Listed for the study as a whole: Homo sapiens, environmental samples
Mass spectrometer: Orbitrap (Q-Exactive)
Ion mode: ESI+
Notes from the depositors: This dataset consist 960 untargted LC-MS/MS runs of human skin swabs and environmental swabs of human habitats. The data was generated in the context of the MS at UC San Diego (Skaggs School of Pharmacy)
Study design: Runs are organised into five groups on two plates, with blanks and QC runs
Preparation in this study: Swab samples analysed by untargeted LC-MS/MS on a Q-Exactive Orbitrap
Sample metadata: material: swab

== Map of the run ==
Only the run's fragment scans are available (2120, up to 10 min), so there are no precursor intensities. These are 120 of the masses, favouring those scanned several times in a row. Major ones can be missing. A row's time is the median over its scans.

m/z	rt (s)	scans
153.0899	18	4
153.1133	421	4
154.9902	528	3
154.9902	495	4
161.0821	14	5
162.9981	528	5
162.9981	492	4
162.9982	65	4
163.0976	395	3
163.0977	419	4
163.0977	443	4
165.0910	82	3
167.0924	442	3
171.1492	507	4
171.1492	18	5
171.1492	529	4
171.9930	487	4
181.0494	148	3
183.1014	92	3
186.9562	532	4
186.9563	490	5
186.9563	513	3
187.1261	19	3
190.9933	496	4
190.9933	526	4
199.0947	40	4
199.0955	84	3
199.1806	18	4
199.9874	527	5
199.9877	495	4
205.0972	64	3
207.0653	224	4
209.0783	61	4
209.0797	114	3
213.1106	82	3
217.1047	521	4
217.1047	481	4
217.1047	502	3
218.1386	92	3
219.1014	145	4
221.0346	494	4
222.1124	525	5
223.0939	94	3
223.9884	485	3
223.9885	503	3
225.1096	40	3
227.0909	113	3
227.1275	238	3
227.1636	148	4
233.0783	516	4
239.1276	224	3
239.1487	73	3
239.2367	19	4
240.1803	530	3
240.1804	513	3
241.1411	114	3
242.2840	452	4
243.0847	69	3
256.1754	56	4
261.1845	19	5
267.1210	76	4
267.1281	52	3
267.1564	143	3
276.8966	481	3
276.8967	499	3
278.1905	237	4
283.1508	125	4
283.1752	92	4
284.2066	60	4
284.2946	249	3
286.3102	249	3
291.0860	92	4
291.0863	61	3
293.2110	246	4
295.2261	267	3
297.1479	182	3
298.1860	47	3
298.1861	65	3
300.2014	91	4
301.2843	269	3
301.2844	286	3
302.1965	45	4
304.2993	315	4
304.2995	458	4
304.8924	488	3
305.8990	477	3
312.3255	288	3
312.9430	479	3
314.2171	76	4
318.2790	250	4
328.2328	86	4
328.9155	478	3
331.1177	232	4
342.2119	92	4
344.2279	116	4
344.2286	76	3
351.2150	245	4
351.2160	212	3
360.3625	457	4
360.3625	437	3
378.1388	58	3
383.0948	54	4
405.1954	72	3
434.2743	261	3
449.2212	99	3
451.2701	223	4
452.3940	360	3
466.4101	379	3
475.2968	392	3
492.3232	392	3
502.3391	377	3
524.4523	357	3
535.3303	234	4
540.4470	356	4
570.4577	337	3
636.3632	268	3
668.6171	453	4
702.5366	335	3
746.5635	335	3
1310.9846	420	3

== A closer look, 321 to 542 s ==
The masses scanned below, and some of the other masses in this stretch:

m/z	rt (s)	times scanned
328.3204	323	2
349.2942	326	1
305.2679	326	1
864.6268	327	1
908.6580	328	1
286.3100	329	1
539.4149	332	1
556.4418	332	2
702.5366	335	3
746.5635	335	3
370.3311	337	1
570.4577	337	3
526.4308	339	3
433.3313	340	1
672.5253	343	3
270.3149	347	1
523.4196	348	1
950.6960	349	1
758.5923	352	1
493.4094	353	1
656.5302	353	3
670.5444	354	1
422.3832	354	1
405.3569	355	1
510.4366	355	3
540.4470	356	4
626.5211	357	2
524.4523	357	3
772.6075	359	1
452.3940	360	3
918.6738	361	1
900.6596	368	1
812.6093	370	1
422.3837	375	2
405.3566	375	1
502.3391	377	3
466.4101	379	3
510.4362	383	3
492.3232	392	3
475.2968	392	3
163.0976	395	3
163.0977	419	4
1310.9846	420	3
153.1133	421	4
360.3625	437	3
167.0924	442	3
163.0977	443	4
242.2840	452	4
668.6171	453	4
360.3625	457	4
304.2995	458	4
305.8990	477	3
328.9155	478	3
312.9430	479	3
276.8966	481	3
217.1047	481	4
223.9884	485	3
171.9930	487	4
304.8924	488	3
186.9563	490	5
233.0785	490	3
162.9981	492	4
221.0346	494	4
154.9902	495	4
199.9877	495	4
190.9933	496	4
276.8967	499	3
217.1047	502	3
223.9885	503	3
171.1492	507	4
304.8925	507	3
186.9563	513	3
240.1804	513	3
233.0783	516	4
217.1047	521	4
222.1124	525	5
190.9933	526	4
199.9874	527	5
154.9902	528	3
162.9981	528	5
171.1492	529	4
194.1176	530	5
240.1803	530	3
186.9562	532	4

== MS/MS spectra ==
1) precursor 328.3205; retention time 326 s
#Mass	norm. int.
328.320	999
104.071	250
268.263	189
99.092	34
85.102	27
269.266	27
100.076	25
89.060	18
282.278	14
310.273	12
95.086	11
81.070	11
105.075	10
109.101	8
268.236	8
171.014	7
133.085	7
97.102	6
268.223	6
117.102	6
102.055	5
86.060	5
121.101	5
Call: The ion is C20H42NO2+.
Chance of each structure for C20H41NO2 [M+H]+: carboxymethyl-hexadecyl-dimethylazanium, CCCCCCCCCCCCCCCC[N+](C)(C)CC(=O)[O-], p=0.43; other, p=0.57
Peaks: 81.070 = C6H9+; 85.102 = C6H13+; 95.086 = C7H11+; 100.076 = C5H10NO+; 104.071 = C4H10NO2+; 268.263 = C17H34NO+; 282.278 = C18H36NO+; 328.320 = precursor

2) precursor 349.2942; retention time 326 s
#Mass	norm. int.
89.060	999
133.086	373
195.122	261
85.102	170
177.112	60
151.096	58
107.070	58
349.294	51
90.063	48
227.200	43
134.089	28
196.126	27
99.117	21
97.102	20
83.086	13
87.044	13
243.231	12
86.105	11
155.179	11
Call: The ion is C19H41O5+.
Peaks: 85.102 = C6H13+; 107.070 = C4H11O3+; 151.096 = C6H15O4+; 195.122 = C8H19O5+; 349.294 = precursor

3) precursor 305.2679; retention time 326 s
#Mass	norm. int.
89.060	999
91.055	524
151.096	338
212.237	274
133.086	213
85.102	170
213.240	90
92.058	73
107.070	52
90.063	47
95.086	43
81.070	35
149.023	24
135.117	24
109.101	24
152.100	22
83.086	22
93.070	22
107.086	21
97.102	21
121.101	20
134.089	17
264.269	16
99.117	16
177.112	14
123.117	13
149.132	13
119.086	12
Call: C17H37O4+; most likely C17H36O4 as [M+H]+. No structure assigned. Likely class: Organooxygen compounds.
Chance of each structure for C17H36O4 [M+H]+: 2-[2-(2-undecoxyethoxy)ethoxy]ethanol, CCCCCCCCCCCOCCOCCOCCO, p=0.47; other, p=0.53
Peaks: 85.102 = C6H13+; 91.055 = C7H7+; 95.086 = C7H11+; 107.070 = C4H11O3+; 151.096 = C6H15O4+

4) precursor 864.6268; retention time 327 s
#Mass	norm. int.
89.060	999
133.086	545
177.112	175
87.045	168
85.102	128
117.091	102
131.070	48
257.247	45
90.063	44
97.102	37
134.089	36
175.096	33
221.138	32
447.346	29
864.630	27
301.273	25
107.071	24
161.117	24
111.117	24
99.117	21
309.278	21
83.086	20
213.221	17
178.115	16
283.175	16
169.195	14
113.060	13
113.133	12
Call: C42H90NO16+; most likely C42H86O16 as [M+NH4]+. No structure assigned.
Peaks: 85.102 = C6H13+; 87.045 = C4H7O2+; 89.060 = C4H9O2+; 117.091 = C6H13O2+; 131.070 = C6H11O3+; 177.112 = C8H17O4+; 257.247 = C16H33O2+; 864.630 = precursor

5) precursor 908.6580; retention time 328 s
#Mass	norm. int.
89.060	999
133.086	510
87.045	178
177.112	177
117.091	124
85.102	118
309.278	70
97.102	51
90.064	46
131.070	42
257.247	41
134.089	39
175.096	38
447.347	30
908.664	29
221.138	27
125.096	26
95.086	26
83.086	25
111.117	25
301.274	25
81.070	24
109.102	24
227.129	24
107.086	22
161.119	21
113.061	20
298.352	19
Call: C44H94NO17+; most likely C44H90O17 as [M+NH4]+. No structure assigned. Likely class: Organooxygen compounds.
Peaks: 85.102 = C6H13+; 87.045 = C4H7O2+; 89.060 = C4H9O2+; 97.102 = C7H13+; 117.091 = C6H13O2+; 131.070 = C6H11O3+; 177.112 = C8H17O4+; 257.247 = C16H33O2+; 309.278 = C20H37O2+

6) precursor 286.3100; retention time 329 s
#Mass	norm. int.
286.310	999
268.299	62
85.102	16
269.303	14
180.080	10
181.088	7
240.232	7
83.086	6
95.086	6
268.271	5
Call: Tentatively 1-aminooctadecan-4-ol, CCCCCCCCCCCCCCC(O)CCCN or a related isomer (C18H39NO, [M+H]+).
Peaks: 83.086 = C6H11+; 85.102 = C6H13+; 95.086 = C7H11+; 268.299 = C18H38N+; 286.310 = precursor

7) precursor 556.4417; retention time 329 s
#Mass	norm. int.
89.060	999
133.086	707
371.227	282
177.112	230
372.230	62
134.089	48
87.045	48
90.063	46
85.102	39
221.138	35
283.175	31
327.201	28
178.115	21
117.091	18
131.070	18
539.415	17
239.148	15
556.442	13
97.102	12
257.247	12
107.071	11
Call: Likely Octaethylene glycol monododecyl ether, CCCCCCCCCCCCOCCOCCOCCOCCOCCOCCOCCOCCO or a close isomer (C28H58O9, [M+NH4]+).
Peaks: 87.045 = C4H7O2+; 89.060 = C4H9O2+; 177.112 = C8H17O4+; 371.227 = C16H35O9+; 556.442 = precursor

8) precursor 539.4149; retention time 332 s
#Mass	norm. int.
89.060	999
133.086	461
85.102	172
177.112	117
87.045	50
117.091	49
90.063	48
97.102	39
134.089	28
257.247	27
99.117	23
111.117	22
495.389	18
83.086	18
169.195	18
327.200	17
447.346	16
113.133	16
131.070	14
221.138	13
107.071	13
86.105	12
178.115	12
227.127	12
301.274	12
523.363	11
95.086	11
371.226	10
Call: Elutes with scan 7, and together they fit one molecule, C28H58O9, as [M+NH4]+ there and [M+H]+ here. That would make the ion C28H59O9+.
Peaks: 85.102 = C6H13+; 87.045 = C4H7O2+; 89.060 = C4H9O2+; 117.091 = C6H13O2+; 177.112 = C8H17O4+

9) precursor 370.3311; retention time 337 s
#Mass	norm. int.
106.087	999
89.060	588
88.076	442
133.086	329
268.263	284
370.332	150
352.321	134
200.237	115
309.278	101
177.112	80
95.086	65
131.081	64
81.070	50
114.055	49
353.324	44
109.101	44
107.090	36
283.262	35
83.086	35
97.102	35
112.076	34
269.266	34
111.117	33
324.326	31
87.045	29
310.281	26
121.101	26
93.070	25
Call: Likely the lipid FA 18:1 amide of diethanolamine (C22H43NO3, [M+H]+).
Peaks: 81.070 = C6H9+; 88.076 = C4H10NO+; 95.086 = C7H11+; 106.087 = C4H12NO2+; 109.101 = C8H13+; 114.055 = C5H8NO2+; 200.237 = C13H30N+; 268.263 = C17H34NO+; 309.278 = C20H37O2+; 352.321 = C22H42NO2+; 370.332 = precursor

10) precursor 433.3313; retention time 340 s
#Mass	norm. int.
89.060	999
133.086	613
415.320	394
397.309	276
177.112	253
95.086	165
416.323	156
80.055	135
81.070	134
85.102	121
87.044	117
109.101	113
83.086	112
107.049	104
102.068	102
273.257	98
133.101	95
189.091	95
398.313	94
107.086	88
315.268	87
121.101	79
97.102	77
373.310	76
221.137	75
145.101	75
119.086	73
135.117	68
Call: The ion is C27H45O4+.
Peaks: 81.070 = C6H9+; 83.086 = C6H11+; 85.102 = C6H13+; 87.044 = C4H7O2+; 95.086 = C7H11+; 97.102 = C7H13+; 107.049 = C7H7O+; 107.086 = C8H11+; 109.101 = C8H13+; 119.086 = C9H11+; 121.101 = C9H13+; 135.117 = C10H15+; 145.101 = C11H13+; 189.091 = C12H13O2+; 273.257 = C20H33+; 315.268 = C22H35O+; 373.310 = C25H41O2+; 397.309 = C27H41O2+; 415.320 = C27H43O3+

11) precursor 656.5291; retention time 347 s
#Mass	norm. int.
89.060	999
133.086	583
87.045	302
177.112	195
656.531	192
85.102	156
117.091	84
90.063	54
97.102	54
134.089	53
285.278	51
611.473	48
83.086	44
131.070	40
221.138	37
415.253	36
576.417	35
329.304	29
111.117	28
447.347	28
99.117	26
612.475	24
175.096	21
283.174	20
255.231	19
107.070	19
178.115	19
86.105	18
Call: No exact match. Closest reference: Polidocanol, CCCCCCCCCCCCOCCOCCOCCOCCOCCOCCOCCOCCOCCO ([M+NH4]+ 600.4681), shifted by +56.0626 (+C4H8). (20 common, 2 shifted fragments) Ion C34H74NO10+, neutral C34H70O10. The scaffold is a hypothesis.
Peaks: 83.086 = C6H11+; 85.102 = C6H13+; 87.045 = C4H7O2+; 97.102 = C7H13+; 99.117 = C7H15+; 107.070 = C4H11O3+; 111.117 = C8H15+; 117.091 = C6H13O2+; 131.070 = C6H11O3+; 175.096 = C8H15O4+; 283.174 = C12H27O7+; 415.253 = C18H39O10+; 656.531 = precursor

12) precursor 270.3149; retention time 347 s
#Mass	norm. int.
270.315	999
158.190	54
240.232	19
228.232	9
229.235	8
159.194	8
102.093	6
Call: The ion is C18H40N+.
Peaks: 158.190 = C10H24N+; 270.315 = precursor

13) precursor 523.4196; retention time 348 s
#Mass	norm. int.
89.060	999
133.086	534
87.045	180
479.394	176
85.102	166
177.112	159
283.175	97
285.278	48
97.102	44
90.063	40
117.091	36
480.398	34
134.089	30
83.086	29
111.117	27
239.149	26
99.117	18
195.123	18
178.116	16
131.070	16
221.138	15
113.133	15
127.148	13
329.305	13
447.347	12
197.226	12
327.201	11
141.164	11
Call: C28H59O8+; most likely C28H58O8 as [M+H]+. No structure assigned.
Chance of each structure for C28H58O8 [M+H]+: CCCCCCCCCCCCCCOCCOCCOCCOCCOCCOCCOCCO, p=0.47; other, p=0.53
Peaks: 85.102 = C6H13+; 87.045 = C4H7O2+; 97.102 = C7H13+; 283.175 = C12H27O7+; 285.278 = C18H37O2+; 479.394 = C26H55O7+

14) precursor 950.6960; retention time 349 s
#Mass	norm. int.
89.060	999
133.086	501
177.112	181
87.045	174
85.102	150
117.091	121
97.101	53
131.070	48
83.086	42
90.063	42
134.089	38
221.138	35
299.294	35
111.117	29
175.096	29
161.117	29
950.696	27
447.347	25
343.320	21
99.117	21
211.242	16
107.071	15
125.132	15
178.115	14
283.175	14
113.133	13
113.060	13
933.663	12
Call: C47H100NO17+; most likely C47H96O17 as [M+NH4]+. No structure assigned.
Chance of each structure for C47H96O17 [M+NH4]+: CCCCCCCCCCCCCCCOCCOCCOCCOCCOCCOCCOCCOCCOCCOCCOCCOCCOCCOCCOCCOCCO, p=0.29; other, p=0.71
Peaks: 83.086 = C6H11+; 85.102 = C6H13+; 87.045 = C4H7O2+; 89.060 = C4H9O2+; 97.101 = C7H13+; 117.091 = C6H13O2+; 131.070 = C6H11O3+; 177.112 = C8H17O4+; 950.696 = precursor

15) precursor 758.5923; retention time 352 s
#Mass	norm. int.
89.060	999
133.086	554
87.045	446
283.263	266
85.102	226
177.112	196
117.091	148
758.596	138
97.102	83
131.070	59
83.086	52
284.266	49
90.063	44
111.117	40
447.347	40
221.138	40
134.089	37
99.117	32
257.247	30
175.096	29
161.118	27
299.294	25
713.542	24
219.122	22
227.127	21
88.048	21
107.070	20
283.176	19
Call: C39H84NO12+; most likely C39H80O12 as [M+NH4]+. No structure assigned.
Chance of each structure for C39H80O12 [M+NH4]+: CCCCCCCCCCCCOCC(C)OCC(C)OCC(C)OCC(C)OCC(C)OCCOCCOCCOCCOCCOCCO, p=0.08; CCCCCCCCCCCCCCCCCOCCOCCOCCOCCOCCOCCOCCOCCOCCOCCOCCO, p=0.04; other, p=0.88
Peaks: 83.086 = C6H11+; 85.102 = C6H13+; 87.045 = C4H7O2+; 89.060 = C4H9O2+; 97.102 = C7H13+; 111.117 = C8H15+; 117.091 = C6H13O2+; 131.070 = C6H11O3+; 177.112 = C8H17O4+; 283.263 = C18H35O2+; 758.596 = precursor

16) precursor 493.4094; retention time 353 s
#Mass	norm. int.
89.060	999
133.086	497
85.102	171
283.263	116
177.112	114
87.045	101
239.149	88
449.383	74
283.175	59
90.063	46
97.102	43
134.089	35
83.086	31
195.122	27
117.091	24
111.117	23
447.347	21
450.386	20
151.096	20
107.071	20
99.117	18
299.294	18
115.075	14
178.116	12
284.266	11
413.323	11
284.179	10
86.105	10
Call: Tentatively CCCCCCCCCCCCCCCOCCOCCOCCOCCOCCOCCO or a related isomer (C27H56O7, [M+H]+).
Peaks: 85.102 = C6H13+; 87.045 = C4H7O2+; 97.102 = C7H13+; 239.149 = C10H23O6+; 283.175 = C12H27O7+; 449.383 = C25H53O6+

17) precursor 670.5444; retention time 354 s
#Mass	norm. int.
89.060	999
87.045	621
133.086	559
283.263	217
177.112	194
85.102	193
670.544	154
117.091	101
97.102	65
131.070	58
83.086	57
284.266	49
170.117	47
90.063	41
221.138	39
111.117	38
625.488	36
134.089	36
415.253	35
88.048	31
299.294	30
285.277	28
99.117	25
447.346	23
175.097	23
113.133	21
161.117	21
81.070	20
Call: C35H76NO10+; most likely C35H72O10 as [M+NH4]+. No structure assigned.
Chance of each structure for C35H72O10 [M+NH4]+: CCCCCCCCCCCCCCCCCOCCOCCOCCOCCOCCOCCOCCOCCOCCO, p=0.43; CCCCCCCCCCCCCCCOCCOCCOCCOCCOCCOCCOCCOCCOCCOCC, p=0.05; other, p=0.52
Peaks: 83.086 = C6H11+; 85.102 = C6H13+; 87.045 = C4H7O2+; 97.102 = C7H13+; 117.091 = C6H13O2+; 131.070 = C6H11O3+; 170.117 = C9H16NO2+; 283.263 = C18H35O2+; 670.544 = precursor

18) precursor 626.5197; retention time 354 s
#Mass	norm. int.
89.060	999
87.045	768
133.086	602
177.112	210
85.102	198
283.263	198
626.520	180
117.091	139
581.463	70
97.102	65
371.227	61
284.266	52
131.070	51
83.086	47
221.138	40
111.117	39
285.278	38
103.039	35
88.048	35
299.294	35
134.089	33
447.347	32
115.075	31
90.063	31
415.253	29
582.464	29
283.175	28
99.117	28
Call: C33H72NO9+; most likely C33H68O9 as [M+NH4]+. No structure assigned.
Chance of each structure for C33H68O9 [M+NH4]+: CCCCCCCCCCCCCCCCCOCCOCCOCCOCCOCCOCCOCCOCCO, p=0.44; CCCCCCCCCCCCCCCOCCOCCOCCOCCOCCOCCOCCOCCOCC, p=0.03; other, p=0.53
Peaks: 83.086 = C6H11+; 85.102 = C6H13+; 87.045 = C4H7O2+; 97.102 = C7H13+; 117.091 = C6H13O2+; 131.070 = C6H11O3+; 283.263 = C18H35O2+; 371.227 = C16H35O9+; 581.463 = C31H65O9+; 626.520 = precursor

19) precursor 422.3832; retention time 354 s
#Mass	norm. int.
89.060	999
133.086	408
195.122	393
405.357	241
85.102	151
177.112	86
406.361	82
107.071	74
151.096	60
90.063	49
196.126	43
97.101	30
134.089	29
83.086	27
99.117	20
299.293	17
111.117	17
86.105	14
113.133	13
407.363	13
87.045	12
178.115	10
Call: Tentatively 2-[2-[2-(2-pentadecoxyethoxy)ethoxy]ethoxy]ethanol, CCCCCCCCCCCCCCCOCCOCCOCCOCCO or a related isomer (C23H48O5, [M+NH4]+).
Peaks: 85.102 = C6H13+; 107.071 = C4H11O3+; 151.096 = C6H15O4+; 195.122 = C8H19O5+; 405.357 = C23H49O5+

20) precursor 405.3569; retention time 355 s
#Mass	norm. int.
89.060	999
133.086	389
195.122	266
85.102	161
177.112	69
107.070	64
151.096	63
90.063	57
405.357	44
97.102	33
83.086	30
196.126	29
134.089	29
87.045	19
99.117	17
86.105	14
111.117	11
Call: Elutes with scan 19, and the two masses fit one molecule, C23H48O5, as [M+NH4]+ there and [M+H]+ here. That would make the ion C23H49O5+.
Peaks: 85.102 = C6H13+; 107.070 = C4H11O3+; 151.096 = C6H15O4+; 195.122 = C8H19O5+; 405.357 = precursor

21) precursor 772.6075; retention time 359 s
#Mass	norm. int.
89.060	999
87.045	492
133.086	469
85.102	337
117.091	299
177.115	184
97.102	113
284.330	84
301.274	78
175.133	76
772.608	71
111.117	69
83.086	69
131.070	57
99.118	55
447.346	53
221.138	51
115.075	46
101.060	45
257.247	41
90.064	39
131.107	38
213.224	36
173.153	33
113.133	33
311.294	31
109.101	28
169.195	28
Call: Ion formula probably C40H84NO12+. The selected precursor is its M+2 isotope peak.

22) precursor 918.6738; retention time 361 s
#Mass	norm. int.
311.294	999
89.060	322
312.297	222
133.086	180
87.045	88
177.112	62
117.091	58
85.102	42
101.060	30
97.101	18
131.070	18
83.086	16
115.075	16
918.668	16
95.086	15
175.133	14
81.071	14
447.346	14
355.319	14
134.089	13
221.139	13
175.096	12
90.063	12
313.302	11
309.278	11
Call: Tentatively CCCCCCCCCCCCCCCCCC(=O)OCCOCCOCCOCCOCCOCCOCCOCCOCCOCCOCCOCCOCCOCCO or a related isomer (C46H92O16, [M+NH4]+). Likely class: Fatty Acyls.
Peaks: 85.102 = C6H13+; 87.045 = C4H7O2+; 89.060 = C4H9O2+; 117.091 = C6H13O2+; 177.112 = C8H17O4+; 311.294 = C20H39O2+; 918.668 = precursor

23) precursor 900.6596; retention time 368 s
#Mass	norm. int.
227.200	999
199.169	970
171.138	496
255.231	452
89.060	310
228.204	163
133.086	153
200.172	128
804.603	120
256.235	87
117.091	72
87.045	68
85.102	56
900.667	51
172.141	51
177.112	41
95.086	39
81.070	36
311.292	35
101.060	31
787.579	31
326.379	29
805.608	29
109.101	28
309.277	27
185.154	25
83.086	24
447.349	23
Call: C46H94NO15+; most likely C46H90O15 as [M+NH4]+. No structure assigned.
Chance of each structure for C46H90O15 [M+NH4]+: CCCCCCCCCCCC(=O)OCCOCCOCCOCCOCCOCCOCCOCCOCCOCCOCCOCCOC(=O)CCCCCCCCC, p=0.48; CCCCCCCCCCCCCC(=O)OCCOCCOCCOCCOCCOCCOCCOCCOCCOCCOCCOCCOC(=O)CCCCCCC (in silico), p=0.08; other, p=0.44
Peaks: 85.102 = C6H13+; 87.045 = C4H7O2+; 89.060 = C4H9O2+; 117.091 = C6H13O2+; 171.138 = C10H19O2+; 177.112 = C8H17O4+; 199.169 = C12H23O2+; 227.200 = C14H27O2+; 255.231 = C16H31O2+; 900.667 = precursor

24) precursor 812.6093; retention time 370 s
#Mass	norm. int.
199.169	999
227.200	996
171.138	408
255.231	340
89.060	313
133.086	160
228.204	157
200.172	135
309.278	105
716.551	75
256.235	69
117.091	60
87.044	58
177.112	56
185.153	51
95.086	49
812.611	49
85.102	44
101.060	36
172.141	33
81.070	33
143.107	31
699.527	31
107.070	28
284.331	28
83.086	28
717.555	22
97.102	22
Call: C42H86NO13+; most likely C42H82O13 as [M+NH4]+. No structure assigned.
Chance of each structure for C42H82O13 [M+NH4]+: CCCCCCCCCCCC(=O)OCCOCCOCCOCCOCCOCCOCCOCCOCCOCCOC(=O)CCCCCCCCC, p=0.32; CCCCCCCCCCCCCC(=O)OCCOCCOCCOCCOCCOCCOCCOCCOCCOCCOC(=O)CCCCCCC (in silico), p=0.09; other, p=0.59
Peaks: 85.102 = C6H13+; 87.044 = C4H7O2+; 89.060 = C4H9O2+; 95.086 = C7H11+; 117.091 = C6H13O2+; 171.138 = C10H19O2+; 177.112 = C8H17O4+; 185.153 = C11H21O2+; 199.169 = C12H23O2+; 227.200 = C14H27O2+; 255.231 = C16H31O2+; 309.278 = C20H37O2+; 812.611 = precursor

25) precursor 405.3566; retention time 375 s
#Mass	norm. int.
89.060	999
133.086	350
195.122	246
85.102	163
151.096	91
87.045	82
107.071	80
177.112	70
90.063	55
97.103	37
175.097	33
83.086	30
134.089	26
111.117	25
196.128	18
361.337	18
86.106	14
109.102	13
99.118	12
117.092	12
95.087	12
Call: C23H49O5+; most likely C23H48O5 as [M+H]+. No structure assigned.
Chance of each structure for C23H48O5 [M+H]+: 2-[2-[2-(2-pentadecoxyethoxy)ethoxy]ethoxy]ethanol, CCCCCCCCCCCCCCCOCCOCCOCCOCCO, p=0.39; CC(C)CCCC(C)CCCC(C)CCOCCOCCOCCOCCO, p=0.08; other, p=0.53
Peaks: 85.102 = C6H13+; 87.045 = C4H7O2+; 107.071 = C4H11O3+; 151.096 = C6H15O4+; 195.122 = C8H19O5+

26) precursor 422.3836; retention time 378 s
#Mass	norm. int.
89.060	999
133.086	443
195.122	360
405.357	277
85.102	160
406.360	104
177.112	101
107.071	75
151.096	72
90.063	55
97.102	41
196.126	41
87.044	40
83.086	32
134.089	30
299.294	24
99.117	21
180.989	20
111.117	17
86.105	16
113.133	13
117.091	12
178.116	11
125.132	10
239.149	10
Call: Elutes with scan 25, and together they fit one molecule, C23H48O5, as [M+H]+ there and [M+NH4]+ here. Tentatively 2-[2-[2-(2-pentadecoxyethoxy)ethoxy]ethoxy]ethanol, CCCCCCCCCCCCCCCOCCOCCOCCOCCO or a related isomer (C23H48O5, [M+NH4]+). Likely class: Organooxygen compounds.
Peaks: 85.102 = C6H13+; 87.044 = C4H7O2+; 97.102 = C7H13+; 107.071 = C4H11O3+; 151.096 = C6H15O4+; 195.122 = C8H19O5+; 405.357 = C23H49O5+

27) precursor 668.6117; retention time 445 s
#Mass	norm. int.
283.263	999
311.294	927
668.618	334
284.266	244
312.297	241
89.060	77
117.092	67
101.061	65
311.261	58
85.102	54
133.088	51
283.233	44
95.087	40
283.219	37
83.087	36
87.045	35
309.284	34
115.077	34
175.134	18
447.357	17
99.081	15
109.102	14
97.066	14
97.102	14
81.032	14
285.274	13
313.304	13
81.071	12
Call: Small ions: 89.060 C4H9O2+, 85.102 C6H13+.

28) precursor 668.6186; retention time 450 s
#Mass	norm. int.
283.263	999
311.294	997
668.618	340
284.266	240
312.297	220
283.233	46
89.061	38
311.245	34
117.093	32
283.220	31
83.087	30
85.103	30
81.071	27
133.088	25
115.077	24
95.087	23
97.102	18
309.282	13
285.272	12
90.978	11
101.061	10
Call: Ranked ion formulas (unconfirmed): C41H82NO5+ 0.76. Under C41H82NO5+: peaks explained: 311.294 C20H39O2+, 283.263 C18H35O2+.

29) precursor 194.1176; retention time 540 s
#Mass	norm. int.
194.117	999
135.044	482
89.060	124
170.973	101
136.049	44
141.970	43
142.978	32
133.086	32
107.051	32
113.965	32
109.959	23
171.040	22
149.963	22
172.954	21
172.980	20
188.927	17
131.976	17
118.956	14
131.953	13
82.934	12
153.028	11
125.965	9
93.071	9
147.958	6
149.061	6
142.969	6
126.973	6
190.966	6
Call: Ion formula probably C11H16NO2+. A better scan would help confirm this.
Peaks: 135.044 = C8H7O2+; 194.117 = precursor

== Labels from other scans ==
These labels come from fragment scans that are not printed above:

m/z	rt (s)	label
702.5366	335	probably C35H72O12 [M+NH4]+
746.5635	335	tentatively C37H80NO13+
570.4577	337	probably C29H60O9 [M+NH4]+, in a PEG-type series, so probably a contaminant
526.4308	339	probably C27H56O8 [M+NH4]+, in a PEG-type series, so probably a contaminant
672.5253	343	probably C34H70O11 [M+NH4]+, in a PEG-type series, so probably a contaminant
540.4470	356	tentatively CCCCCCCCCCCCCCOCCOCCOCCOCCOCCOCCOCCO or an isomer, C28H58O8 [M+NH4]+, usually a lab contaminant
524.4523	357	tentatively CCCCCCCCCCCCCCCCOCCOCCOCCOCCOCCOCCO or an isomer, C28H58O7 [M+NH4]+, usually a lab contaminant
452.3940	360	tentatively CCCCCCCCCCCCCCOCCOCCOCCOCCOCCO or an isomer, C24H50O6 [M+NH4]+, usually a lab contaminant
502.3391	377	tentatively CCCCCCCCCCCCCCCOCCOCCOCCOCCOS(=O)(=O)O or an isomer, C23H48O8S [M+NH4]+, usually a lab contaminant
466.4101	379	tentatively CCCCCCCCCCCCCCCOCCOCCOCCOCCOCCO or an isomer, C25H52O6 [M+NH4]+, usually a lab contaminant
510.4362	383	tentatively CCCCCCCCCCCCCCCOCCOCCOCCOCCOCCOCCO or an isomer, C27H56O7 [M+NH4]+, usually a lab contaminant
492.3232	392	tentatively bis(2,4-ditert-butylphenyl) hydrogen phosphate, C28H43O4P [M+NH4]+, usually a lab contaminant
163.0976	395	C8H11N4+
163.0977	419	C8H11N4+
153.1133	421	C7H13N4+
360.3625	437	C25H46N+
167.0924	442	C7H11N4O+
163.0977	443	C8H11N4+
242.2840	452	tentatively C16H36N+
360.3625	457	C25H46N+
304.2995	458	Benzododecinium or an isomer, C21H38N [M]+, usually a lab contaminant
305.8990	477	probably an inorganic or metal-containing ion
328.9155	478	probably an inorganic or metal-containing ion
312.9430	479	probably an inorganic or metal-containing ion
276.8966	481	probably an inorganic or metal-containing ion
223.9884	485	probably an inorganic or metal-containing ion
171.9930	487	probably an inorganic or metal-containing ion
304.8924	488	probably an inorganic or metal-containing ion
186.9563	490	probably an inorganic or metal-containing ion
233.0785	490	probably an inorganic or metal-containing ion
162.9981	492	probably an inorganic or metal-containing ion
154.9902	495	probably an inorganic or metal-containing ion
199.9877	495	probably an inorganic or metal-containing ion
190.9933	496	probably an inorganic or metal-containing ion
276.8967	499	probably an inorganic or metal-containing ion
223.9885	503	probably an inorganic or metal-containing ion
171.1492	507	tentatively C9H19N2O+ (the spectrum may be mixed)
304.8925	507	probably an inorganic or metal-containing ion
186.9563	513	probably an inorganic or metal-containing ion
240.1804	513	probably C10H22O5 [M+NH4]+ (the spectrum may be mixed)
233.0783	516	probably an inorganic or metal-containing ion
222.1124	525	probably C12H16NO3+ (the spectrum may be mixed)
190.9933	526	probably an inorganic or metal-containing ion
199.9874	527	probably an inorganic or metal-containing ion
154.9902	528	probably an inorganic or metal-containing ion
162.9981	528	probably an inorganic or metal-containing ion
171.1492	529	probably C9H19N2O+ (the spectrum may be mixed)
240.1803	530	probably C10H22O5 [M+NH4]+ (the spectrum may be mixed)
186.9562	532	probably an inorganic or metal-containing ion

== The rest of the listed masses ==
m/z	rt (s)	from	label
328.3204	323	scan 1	C20H42NO2+
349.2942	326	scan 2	C19H41O5+, in a PEG-type series, so probably a contaminant
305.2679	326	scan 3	probably C17H36O4 [M+H]+, in a PEG-type series, so probably a contaminant
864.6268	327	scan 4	probably C42H86O16 [M+NH4]+, in a PEG-type series, so probably a contaminant
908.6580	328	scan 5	probably C44H90O17 [M+NH4]+
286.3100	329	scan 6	tentatively 1-aminooctadecan-4-ol or an isomer, C18H39NO [M+H]+
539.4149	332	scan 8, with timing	probably [M+H]+ of the molecule that gives 556.4418 (likely Octaethylene glycol monododecyl ether or an isomer), usually a lab contaminant
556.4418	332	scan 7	likely Octaethylene glycol monododecyl ether or an isomer, C28H58O9 [M+NH4]+, usually a lab contaminant
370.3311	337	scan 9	likely FA 18:1 amide of diethanolamine, C22H43NO3 [M+H]+, usually a lab contaminant
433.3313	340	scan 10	C27H45O4+
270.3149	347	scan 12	C18H40N+
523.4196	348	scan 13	probably C28H58O8 [M+H]+, in a PEG-type series, so probably a contaminant
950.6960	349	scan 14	probably C47H96O17 [M+NH4]+, in a PEG-type series, so probably a contaminant
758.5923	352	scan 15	probably C39H80O12 [M+NH4]+
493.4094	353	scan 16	tentatively CCCCCCCCCCCCCCCOCCOCCOCCOCCOCCOCCO or an isomer, C27H56O7 [M+H]+, usually a lab contaminant
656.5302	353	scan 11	probably C34H70O10 [M+NH4]+, in a PEG-type series, so probably a contaminant
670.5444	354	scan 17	probably C35H72O10 [M+NH4]+
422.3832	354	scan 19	tentatively 2-[2-[2-(2-pentadecoxyethoxy)ethoxy]ethoxy]ethanol or an isomer, C23H48O5 [M+NH4]+, usually a lab contaminant
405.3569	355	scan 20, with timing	probably [M+H]+ of the molecule that gives 422.3832 (C23H48O5), usually a lab contaminant
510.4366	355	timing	probably [M+NH4]+ of the molecule that gives 493.4094 (tentatively CCCCCCCCCCCCCCCOCCOCCOCCOCCOCCOCCO or an isomer), usually a lab contaminant
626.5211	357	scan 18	probably C33H68O9 [M+NH4]+
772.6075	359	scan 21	perhaps an isotope peak of C40H84NO12+
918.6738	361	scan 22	tentatively CCCCCCCCCCCCCCCCCC(=O)OCCOCCOCCOCCOCCOCCOCCOCCOCCOCCOCCOCCOCCOCCO or an isomer, C46H92O16 [M+NH4]+, usually a lab contaminant
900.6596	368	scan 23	probably C46H90O15 [M+NH4]+
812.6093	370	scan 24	probably C42H82O13 [M+NH4]+
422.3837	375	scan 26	tentatively 2-[2-[2-(2-pentadecoxyethoxy)ethoxy]ethoxy]ethanol or an isomer, C23H48O5 [M+NH4]+, usually a lab contaminant
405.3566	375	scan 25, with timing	probably [M+H]+ of the molecule that gives 422.3837 (C23H48O5), usually a lab contaminant
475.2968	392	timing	probably [M+H]+ of the molecule that gives 492.3232 (C28H43O4P), usually a lab contaminant
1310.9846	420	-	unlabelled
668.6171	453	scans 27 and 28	unlabelled
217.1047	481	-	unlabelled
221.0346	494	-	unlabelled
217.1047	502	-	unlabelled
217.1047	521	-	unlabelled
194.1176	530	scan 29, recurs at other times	tentatively C11H16NO2+ (perhaps background, or a peak's tail)

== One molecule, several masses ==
- At 332 s, 2 masses probably come from one molecule, likely Octaethylene glycol monododecyl ether or an isomer (C28H58O9), usually a lab contaminant: 556.4418 [M+NH4]+ and 539.4149 [M+H]+.
- At 353 s, 2 masses probably come from one molecule, tentatively CCCCCCCCCCCCCCCOCCOCCOCCOCCOCCOCCO or an isomer (C27H56O7), usually a lab contaminant: 493.4094 [M+H]+ and 510.4366 [M+NH4]+.
- At 354 s, 2 masses probably come from one molecule, tentatively 2-[2-[2-(2-pentadecoxyethoxy)ethoxy]ethoxy]ethanol or an isomer (C23H48O5), usually a lab contaminant: 422.3832 [M+NH4]+ and 405.3569 [M+H]+.
- At 375 s, 2 masses probably come from one molecule, tentatively 2-[2-[2-(2-pentadecoxyethoxy)ethoxy]ethoxy]ethanol or an isomer (C23H48O5), usually a lab contaminant: 422.3837 [M+NH4]+ and 405.3566 [M+H]+.
- At 392 s, 2 masses probably come from one molecule, tentatively bis(2,4-ditert-butylphenyl) hydrogen phosphate (C28H43O4P), usually a lab contaminant: 492.3232 [M+NH4]+ and 475.2968 [M+H]+.